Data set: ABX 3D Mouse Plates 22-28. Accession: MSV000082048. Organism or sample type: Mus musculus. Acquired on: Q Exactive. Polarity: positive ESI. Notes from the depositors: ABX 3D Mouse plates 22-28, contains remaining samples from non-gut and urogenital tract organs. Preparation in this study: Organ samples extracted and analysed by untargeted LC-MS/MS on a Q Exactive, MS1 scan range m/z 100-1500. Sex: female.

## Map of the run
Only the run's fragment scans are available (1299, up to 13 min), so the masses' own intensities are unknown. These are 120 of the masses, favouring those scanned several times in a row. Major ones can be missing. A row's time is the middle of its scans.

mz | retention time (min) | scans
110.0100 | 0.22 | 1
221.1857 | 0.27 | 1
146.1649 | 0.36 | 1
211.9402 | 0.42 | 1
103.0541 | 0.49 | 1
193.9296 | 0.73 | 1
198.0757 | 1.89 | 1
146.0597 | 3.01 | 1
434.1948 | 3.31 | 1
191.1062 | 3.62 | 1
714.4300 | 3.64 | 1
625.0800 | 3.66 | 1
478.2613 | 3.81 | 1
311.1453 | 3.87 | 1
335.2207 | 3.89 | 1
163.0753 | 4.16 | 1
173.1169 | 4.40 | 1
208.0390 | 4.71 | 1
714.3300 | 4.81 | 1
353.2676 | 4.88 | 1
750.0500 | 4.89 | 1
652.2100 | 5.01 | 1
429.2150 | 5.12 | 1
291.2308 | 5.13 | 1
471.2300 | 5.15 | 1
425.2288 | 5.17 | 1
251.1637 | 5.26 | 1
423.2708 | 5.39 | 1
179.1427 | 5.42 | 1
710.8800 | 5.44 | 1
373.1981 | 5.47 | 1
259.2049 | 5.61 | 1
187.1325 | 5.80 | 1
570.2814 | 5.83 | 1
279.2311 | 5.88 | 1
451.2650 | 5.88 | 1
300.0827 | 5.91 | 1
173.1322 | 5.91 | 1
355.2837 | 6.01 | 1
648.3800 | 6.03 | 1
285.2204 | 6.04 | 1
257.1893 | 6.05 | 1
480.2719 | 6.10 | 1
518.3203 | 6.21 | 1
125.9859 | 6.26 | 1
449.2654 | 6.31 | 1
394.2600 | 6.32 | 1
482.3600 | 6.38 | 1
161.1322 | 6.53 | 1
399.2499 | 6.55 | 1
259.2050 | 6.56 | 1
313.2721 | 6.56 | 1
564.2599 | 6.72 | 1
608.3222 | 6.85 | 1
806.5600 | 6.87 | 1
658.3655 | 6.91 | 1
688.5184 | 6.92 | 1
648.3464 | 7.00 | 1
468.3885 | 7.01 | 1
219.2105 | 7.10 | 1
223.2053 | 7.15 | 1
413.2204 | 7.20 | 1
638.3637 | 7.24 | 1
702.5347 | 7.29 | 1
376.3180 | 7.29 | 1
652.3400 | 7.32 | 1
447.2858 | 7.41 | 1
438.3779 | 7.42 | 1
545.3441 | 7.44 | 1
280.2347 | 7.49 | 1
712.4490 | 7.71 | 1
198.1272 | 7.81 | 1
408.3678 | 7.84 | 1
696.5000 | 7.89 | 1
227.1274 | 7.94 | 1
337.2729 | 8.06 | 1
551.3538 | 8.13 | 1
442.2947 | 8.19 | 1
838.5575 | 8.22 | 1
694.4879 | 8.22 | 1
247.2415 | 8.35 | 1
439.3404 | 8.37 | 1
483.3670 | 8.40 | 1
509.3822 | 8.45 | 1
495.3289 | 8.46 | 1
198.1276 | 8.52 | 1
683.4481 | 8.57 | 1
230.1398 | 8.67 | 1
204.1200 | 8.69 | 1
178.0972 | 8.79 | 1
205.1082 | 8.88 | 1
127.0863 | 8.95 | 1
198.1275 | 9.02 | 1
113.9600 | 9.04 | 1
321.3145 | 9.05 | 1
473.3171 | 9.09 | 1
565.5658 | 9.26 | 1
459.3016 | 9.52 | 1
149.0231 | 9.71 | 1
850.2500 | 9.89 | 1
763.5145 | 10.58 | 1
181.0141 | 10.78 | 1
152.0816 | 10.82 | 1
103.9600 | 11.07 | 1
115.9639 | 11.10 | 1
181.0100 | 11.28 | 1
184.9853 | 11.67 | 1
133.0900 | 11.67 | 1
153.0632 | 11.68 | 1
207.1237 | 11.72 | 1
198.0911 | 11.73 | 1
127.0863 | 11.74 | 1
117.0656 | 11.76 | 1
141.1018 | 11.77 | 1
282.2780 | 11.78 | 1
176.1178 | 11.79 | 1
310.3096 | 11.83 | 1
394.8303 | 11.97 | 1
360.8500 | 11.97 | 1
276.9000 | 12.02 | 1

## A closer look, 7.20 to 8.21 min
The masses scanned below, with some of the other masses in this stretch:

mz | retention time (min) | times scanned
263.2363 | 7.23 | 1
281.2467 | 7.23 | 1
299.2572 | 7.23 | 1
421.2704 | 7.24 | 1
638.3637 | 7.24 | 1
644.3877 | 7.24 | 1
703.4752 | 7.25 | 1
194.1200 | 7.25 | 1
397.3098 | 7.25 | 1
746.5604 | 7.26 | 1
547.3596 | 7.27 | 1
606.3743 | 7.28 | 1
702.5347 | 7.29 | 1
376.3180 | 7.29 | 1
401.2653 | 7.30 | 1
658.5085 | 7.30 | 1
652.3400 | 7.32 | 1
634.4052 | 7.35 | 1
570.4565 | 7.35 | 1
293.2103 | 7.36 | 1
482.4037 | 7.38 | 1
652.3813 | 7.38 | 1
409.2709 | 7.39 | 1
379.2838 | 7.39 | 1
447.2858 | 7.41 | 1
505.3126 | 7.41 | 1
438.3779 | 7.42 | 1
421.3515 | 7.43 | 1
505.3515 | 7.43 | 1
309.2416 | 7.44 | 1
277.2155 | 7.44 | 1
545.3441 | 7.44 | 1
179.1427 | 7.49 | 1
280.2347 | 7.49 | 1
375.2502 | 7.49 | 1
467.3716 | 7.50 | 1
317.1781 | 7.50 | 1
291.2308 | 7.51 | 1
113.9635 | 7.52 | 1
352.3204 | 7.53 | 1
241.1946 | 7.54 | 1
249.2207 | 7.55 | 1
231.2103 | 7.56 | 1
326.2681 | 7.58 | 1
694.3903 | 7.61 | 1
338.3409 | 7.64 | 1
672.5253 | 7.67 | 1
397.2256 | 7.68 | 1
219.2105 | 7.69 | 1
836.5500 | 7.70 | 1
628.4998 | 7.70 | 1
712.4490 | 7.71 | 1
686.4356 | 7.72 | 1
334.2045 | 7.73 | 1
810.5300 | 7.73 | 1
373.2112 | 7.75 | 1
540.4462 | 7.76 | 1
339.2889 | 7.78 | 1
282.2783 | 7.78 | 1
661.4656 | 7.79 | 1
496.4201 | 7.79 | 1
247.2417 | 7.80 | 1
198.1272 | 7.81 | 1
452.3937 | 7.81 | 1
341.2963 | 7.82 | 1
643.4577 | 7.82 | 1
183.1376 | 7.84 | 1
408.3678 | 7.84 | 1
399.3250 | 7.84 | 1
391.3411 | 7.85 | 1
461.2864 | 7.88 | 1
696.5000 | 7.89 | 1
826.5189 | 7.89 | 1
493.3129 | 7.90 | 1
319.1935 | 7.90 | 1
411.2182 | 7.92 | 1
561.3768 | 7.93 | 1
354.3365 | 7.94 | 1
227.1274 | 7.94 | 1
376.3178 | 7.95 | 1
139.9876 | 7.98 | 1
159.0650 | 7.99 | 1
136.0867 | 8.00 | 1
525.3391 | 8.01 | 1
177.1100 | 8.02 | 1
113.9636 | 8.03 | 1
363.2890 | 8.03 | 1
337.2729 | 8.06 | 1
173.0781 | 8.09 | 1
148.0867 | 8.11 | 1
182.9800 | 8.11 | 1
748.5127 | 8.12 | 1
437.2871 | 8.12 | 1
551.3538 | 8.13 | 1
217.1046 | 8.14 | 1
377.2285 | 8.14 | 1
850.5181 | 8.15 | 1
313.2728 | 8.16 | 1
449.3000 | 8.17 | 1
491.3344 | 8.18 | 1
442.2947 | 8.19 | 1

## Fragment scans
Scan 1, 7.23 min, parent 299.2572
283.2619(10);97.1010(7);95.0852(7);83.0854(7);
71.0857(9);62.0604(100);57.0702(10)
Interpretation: Best ion formula, uncertain: C18H35O3+. Another ion of the same compound would help confirm this. Some main peaks are unassigned, so the spectrum may be mixed.

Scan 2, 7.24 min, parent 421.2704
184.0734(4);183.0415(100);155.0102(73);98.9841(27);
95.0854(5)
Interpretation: Best ion formula, uncertain: C21H42O6P+. Estimated probability 0.58.

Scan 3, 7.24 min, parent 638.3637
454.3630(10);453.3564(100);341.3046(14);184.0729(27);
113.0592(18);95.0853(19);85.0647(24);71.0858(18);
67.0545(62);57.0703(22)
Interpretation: A weak lead: PS 24:1;O, C30H56NO11P, [M+H]+. Estimated probability 0.79.

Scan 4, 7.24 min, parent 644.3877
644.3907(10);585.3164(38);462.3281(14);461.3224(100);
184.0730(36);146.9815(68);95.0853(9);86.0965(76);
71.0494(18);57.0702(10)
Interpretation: Precursor loses C3H9N to 585.3164. The ion is C31H60NNaO9P+. Estimated probability 1.00. Class: Glycerophospholipids.

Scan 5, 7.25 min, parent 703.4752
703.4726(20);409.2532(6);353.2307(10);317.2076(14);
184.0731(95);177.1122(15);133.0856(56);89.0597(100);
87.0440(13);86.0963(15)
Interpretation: By mass alone: 133.0856 C6H13O3+, 89.0597 C4H9O2+, 87.0440 C4H7O2+, 86.0963 C5H12N+. Possible markers: 133.0856 (polyethylene glycol unit), 89.0597 (polyethylene glycol unit). No confident formula. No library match.

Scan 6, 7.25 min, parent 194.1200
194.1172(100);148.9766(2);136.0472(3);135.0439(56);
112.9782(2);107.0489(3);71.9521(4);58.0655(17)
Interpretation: C11H16NO2+; most likely C11H15NO2 as [M+H]+. No structure assigned. Estimated probability 0.86.
Candidates for C11H15NO2 [M+H]+, with the chance of each: Butyl 4-aminobenzoate, CCCCOC(=O)c1ccc(N)cc1 0.35; pentyl pyridine-4-carboxylate, CCCCCOC(=O)c1ccncc1 0.04; not listed 0.61

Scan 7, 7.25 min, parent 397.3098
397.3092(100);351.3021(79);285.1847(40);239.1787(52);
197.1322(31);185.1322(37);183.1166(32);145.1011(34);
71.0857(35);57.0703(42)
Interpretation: By mass alone: 145.1011 C11H13+, 71.0857 C5H11+, 57.0703 C4H9+. No confident formula. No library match.

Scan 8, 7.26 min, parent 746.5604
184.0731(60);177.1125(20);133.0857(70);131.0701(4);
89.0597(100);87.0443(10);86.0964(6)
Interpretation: By mass alone: 133.0857 C6H13O3+, 89.0597 C4H9O2+, 87.0443 C4H7O2+, 86.0964 C5H12N+. Possible markers: 133.0857 (polyethylene glycol unit), 89.0597 (polyethylene glycol unit). No confident formula. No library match.

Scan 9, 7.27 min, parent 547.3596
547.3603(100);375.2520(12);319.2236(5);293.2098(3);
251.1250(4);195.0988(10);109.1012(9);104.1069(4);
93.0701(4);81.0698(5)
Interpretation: Best ion formula, uncertain: C30H52NaO7+. Estimated probability 0.76.

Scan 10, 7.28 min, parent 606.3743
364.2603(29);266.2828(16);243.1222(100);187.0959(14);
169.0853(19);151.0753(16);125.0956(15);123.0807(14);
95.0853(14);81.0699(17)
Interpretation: Best ion formula, uncertain: C30H57NO9P+.

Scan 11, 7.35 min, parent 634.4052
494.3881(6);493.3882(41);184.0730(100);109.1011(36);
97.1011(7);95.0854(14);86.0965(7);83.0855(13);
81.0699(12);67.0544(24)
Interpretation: The ion is C32H61NO9P+. Estimated probability 0.96. Class: Glycerophospholipids.

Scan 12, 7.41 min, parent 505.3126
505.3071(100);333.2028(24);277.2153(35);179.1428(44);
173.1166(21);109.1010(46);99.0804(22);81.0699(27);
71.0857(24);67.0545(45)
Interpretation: By mass alone: 109.1010 C8H13+, 99.0804 C6H11O+, 81.0699 C6H9+, 71.0857 C5H11+, 67.0545 C5H7+. Tentative formulas, best first: C27H46NaO7+, score 0.28. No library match.

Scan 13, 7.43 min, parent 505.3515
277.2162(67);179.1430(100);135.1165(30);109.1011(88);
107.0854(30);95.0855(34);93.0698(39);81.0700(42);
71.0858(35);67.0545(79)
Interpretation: The ion is C30H49O6+. Estimated probability 0.93.

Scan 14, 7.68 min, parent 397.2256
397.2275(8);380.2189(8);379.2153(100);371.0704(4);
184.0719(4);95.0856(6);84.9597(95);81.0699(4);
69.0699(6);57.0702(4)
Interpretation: Precursor loses H2O to 379.2153. By mass alone: 95.0856 C7H11+, 69.0699 C5H9+. No confident formula. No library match.

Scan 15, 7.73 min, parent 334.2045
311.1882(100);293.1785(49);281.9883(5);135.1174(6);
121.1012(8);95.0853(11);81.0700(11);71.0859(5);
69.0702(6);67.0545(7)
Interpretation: By mass alone: 121.1012 C9H13+, 95.0853 C7H11+, 81.0700 C6H9+, 69.0702 C5H9+, 67.0545 C5H7+. No confident formula. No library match.

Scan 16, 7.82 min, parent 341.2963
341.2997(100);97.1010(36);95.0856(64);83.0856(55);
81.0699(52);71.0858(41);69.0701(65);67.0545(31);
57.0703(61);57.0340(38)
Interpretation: By mass alone: 95.0856 C7H11+, 83.0856 C6H11+, 81.0699 C6H9+, 69.0701 C5H9+, 57.0703 C4H9+. No confident formula. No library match.

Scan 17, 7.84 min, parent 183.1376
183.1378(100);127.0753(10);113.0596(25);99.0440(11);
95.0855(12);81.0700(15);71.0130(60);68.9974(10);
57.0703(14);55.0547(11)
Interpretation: C11H19O2+; most likely C11H18O2 as [M+H]+. No structure assigned. Estimated probability 0.96.
Candidates for C11H18O2 [M+H]+, with the chance of each: 2-hexyl-2,3-dihydropyran-4-one, CCCCCCC1CC(=O)C=CO1 0.18; 4-hexyl-3-hydroxycyclopent-2-en-1-one, CCCCCCC1CC(=O)C=C1O 0.04; 3-methyl-2-pentyl-2,3-dihydropyran-4-one, CCCCCC1OC=CC(=O)C1C 0.04; 2-methyl-2-pentyl-3H-pyran-4-one, CCCCCC1(C)CC(=O)C=CO1 0.04; not listed 0.70

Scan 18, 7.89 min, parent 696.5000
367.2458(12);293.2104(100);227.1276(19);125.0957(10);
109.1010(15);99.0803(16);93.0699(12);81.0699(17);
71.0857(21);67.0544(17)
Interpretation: By mass alone: 109.1010 C8H13+, 99.0803 C6H11O+, 81.0699 C6H9+, 71.0857 C5H11+, 67.0544 C5H7+. Tentative formulas, best first: C37H71NNaO9+, score 0.08. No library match.

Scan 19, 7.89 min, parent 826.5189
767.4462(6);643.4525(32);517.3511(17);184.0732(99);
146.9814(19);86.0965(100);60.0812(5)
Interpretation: The ion is C42H78NNaO11P+. Estimated probability 0.93. Class: Glycerophospholipids.

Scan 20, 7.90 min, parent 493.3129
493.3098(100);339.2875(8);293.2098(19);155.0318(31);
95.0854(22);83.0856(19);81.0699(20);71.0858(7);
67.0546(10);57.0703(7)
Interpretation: By mass alone: 95.0854 C7H11+, 83.0856 C6H11+, 81.0699 C6H9+, 67.0546 C5H7+, 57.0703 C4H9+. Tentative formulas, best first: C26H46NaO7+, score 0.21. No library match.

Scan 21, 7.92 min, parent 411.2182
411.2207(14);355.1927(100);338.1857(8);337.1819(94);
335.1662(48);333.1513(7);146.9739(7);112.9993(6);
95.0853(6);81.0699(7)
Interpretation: By mass alone: 95.0853 C7H11+, 81.0699 C6H9+. No confident formula. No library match.

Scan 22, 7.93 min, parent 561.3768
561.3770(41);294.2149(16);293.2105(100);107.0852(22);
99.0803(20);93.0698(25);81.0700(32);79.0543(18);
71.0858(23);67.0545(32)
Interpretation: Best ion formula, uncertain: C33H53O7+. Estimated probability 0.68.

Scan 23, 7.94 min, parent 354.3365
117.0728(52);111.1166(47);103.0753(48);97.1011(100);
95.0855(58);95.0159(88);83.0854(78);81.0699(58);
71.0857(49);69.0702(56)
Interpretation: Best ion formula, uncertain: C22H44NO2+. Estimated probability 0.53.

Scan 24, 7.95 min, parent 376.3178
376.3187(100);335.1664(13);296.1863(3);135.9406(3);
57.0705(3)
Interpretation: The ion is C22H43NNaO2+. Another ion of the same compound would help confirm this.

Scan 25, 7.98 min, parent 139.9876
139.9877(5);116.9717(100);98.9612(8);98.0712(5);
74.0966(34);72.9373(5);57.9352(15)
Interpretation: Likely nickel adduct ion: NiC4H6N2+. Estimated probability 0.60.

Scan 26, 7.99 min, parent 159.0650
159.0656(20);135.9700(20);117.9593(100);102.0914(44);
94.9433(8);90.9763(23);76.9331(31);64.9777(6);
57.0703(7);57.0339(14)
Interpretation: Likely inorganic or metal-containing ion. A better scan would help confirm this. Estimated probability 0.78.

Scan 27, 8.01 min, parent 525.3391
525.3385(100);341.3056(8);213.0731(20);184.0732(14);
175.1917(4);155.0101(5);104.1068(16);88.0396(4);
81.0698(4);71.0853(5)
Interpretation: By mass alone: 104.1068 C5H14NO+, 88.0396 C3H6NO2+, 81.0698 C6H9+, 71.0853 C5H11+. Possible markers: 104.1068 (choline). No confident formula. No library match.

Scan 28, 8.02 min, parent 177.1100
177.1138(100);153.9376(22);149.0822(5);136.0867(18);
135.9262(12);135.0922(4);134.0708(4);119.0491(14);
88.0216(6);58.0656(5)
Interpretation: By mass alone: 58.0656 C3H8N+. No confident formula. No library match.

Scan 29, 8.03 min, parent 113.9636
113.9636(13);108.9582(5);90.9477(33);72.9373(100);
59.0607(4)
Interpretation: Likely iron adduct ion: FeC2H4NO+. Estimated probability 0.97.

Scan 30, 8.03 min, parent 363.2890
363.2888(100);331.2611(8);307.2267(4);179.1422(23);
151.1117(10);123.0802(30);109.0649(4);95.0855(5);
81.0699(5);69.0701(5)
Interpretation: Precursor loses C4H8 to 307.2267. C23H39O3+; most likely C23H38O3 as [M+H]+. No structure assigned. Estimated probability 0.87. Class: Fatty Acyls.
Candidates for C23H38O3 [M+H]+, with the chance of each: methyl 11-(3,4-dimethyl-5-pentylfuran-2-yl)undec-10-enoate, CCCCCc1oc(C=CCCCCCCCCC(=O)OC)c(C)c1C 0.55; not listed 0.45

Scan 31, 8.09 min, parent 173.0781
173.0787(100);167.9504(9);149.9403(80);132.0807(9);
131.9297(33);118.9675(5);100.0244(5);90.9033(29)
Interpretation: Likely inorganic or metal-containing ion. Estimated probability 0.80.

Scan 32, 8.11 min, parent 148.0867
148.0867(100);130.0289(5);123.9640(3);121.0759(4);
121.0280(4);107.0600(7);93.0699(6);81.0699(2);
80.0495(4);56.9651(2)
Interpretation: Precursor loses HCN to 121.0759. The ion is C8H10N3+. A better scan would help confirm this. Estimated probability 0.98.

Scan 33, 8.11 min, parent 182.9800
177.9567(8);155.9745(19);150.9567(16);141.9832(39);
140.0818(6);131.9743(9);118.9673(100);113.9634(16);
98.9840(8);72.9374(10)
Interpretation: Likely inorganic or metal-containing ion. Estimated probability 0.80.

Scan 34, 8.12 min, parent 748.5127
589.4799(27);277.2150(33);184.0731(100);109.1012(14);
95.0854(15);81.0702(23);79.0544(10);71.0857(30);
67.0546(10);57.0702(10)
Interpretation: Best ion formula, uncertain: C39H75NO10P+. Estimated probability 0.59.

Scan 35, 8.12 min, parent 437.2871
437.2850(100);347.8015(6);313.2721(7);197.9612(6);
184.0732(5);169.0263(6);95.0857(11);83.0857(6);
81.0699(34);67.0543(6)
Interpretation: By mass alone: 95.0857 C7H11+, 83.0857 C6H11+, 81.0699 C6H9+, 67.0543 C5H7+. No confident formula. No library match.

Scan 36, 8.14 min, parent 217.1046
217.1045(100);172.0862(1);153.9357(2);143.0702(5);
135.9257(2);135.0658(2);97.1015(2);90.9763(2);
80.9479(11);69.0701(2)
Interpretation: Likely inorganic or metal-containing ion. A better scan would help confirm this. Estimated probability 0.78.

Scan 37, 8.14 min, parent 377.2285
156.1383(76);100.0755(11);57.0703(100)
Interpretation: By mass alone: 156.1383 C9H18NO+, 100.0755 C5H10NO+, 57.0703 C4H9+. No confident formula. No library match.

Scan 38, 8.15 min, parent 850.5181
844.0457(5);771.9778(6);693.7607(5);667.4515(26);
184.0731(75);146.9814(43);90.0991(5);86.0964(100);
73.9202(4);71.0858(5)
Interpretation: Best ion formula, uncertain: C44H78NNaO11P+. Estimated probability 0.69.
Candidates for C44H78NO11P [M+Na]+, with the chance of each: CCCCCC=CCC1C(=CC2OC2CCCC(=O)OC(COC(=O)CCCCCCCCCCCCCCC)COP(=O)([O-])OCC[N+](C)(C)C)C(=O)CC1O 0.21; CCCCCCC=CCCCCCCCC(=O)OCC(COP(=O)([O-])OCC[N+](C)(C)C)OC(=O)CCCC=CCC1C(O)CC(=O)C1C=CC(O)CCCCC 0.06; CCCCCCCCCCCCCCCC(=O)OCC(COP(=O)([O-])OCC[N+](C)(C)C)OC(=O)CCCC=CCC1OC1C=C1C(=O)CC(O)C1CCCCC 0.05; CCCCCCC=CCCCCCCCC(=O)OC(COC(=O)CCCC=CCC1C(O)CC(=O)C1C=CC(O)CCCCC)COP(=O)([O-])OCC[N+](C)(C)C 0.04; not listed 0.64

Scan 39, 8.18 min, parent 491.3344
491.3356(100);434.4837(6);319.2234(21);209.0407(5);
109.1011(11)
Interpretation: Best ion formula, uncertain: C27H48NaO6+. Another ion of the same compound would help confirm this. Estimated probability 0.79.

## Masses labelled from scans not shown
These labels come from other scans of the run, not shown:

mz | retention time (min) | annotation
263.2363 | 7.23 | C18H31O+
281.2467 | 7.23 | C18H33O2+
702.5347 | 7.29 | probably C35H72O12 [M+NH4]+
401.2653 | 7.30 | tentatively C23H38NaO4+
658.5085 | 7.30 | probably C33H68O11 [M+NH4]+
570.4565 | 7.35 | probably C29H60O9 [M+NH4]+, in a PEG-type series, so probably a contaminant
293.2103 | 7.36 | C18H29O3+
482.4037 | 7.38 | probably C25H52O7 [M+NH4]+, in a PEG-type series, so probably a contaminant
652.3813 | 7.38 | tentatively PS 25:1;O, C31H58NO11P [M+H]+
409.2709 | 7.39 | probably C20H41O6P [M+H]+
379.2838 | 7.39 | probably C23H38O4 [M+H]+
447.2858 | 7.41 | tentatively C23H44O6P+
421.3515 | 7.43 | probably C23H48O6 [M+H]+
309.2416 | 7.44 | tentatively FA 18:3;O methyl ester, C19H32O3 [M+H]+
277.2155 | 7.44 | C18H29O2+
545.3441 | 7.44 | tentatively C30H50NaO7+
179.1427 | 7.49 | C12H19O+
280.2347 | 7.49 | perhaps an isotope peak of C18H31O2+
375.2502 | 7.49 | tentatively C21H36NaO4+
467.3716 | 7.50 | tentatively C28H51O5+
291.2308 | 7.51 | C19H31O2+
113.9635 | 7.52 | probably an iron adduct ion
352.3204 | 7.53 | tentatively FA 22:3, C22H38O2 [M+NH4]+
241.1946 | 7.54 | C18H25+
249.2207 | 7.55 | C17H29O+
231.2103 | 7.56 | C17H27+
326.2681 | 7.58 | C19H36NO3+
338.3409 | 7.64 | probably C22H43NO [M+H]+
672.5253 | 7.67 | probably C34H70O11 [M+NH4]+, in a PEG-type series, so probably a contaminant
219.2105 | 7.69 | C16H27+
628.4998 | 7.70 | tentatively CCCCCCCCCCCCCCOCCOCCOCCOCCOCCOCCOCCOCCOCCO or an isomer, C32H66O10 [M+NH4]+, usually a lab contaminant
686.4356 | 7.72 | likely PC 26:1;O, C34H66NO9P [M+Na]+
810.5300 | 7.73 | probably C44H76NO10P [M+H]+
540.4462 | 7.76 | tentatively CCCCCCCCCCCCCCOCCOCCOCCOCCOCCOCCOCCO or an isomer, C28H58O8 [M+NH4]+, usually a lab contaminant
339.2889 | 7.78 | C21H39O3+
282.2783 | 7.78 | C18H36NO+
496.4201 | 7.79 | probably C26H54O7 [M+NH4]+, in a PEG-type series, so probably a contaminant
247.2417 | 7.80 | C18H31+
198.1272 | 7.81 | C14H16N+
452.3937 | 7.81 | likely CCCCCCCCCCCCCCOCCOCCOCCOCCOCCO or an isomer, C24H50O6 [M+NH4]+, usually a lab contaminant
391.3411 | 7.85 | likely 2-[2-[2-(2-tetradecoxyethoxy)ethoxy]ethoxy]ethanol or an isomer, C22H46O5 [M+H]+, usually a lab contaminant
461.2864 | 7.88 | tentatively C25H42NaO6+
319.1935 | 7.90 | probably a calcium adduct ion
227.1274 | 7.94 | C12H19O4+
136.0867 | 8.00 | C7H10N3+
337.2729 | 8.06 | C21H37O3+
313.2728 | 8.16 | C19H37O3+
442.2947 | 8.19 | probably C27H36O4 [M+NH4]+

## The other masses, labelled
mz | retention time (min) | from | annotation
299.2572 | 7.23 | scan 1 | tentatively C18H35O3+ (the spectrum may be mixed)
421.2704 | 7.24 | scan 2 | tentatively C21H42O6P+
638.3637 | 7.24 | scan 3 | tentatively PS 24:1;O, C30H56NO11P [M+H]+
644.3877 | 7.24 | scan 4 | C31H60NNaO9P+
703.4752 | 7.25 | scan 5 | unassigned
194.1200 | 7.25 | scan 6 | probably C11H15NO2 [M+H]+
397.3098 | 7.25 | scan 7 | unassigned
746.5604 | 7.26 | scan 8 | unassigned
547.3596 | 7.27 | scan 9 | tentatively C30H52NaO7+
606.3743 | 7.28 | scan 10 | tentatively C30H57NO9P+
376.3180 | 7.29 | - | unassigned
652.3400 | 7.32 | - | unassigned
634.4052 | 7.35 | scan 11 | C32H61NO9P+
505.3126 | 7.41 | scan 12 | unassigned
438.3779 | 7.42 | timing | probably [M+NH4]+ of the molecule that gives 421.3515 (C23H48O6)
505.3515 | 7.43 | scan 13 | C30H49O6+
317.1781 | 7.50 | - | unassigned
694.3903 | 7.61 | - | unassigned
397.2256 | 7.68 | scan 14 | unassigned
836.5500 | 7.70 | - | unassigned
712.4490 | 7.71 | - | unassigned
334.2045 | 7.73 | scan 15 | unassigned
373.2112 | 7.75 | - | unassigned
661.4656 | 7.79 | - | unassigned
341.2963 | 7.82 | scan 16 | unassigned
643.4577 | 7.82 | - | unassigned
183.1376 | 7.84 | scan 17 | probably C11H18O2 [M+H]+
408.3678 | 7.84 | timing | probably [M+NH4]+ of the molecule that gives 391.3411 (C22H46O5), usually a lab contaminant
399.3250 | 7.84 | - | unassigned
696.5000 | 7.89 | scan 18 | unassigned
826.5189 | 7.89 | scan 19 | C42H78NNaO11P+
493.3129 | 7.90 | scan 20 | unassigned
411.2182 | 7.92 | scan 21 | unassigned
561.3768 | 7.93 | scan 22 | tentatively C33H53O7+
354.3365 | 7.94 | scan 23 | tentatively C22H44NO2+
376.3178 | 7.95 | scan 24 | probably C22H43NNaO2+
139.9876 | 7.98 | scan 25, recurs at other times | probably a nickel adduct ion (perhaps background, or a peak's tail)
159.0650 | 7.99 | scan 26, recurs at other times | probably an inorganic or metal-containing ion (perhaps background, or a peak's tail)
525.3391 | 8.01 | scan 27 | unassigned
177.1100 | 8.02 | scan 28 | unassigned
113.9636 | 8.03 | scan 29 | probably an iron adduct ion
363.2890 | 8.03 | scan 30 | probably C23H38O3 [M+H]+
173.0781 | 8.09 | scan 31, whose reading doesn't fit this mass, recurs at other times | unassigned (perhaps background, or a peak's tail)
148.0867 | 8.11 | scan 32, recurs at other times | probably C8H10N3+ (perhaps background, or a peak's tail)
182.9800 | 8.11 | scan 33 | probably an inorganic or metal-containing ion
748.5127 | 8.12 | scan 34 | tentatively C39H75NO10P+
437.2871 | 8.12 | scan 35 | unassigned
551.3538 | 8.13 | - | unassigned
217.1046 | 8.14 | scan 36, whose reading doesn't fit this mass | unassigned
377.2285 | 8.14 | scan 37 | unassigned
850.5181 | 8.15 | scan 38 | tentatively C44H78NNaO11P+
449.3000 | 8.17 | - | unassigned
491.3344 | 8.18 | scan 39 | tentatively C27H48NaO6+

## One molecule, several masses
- At 7.43 min, 2 masses probably come from one molecule, C23H48O6: 421.3515 [M+H]+ and 438.3779 [M+NH4]+.
- At 7.85 min, 2 masses probably come from one molecule, likely 2-[2-[2-(2-tetradecoxyethoxy)ethoxy]ethoxy]ethanol or an isomer (C22H46O5), usually a lab contaminant: 391.3411 [M+H]+ and 408.3678 [M+NH4]+.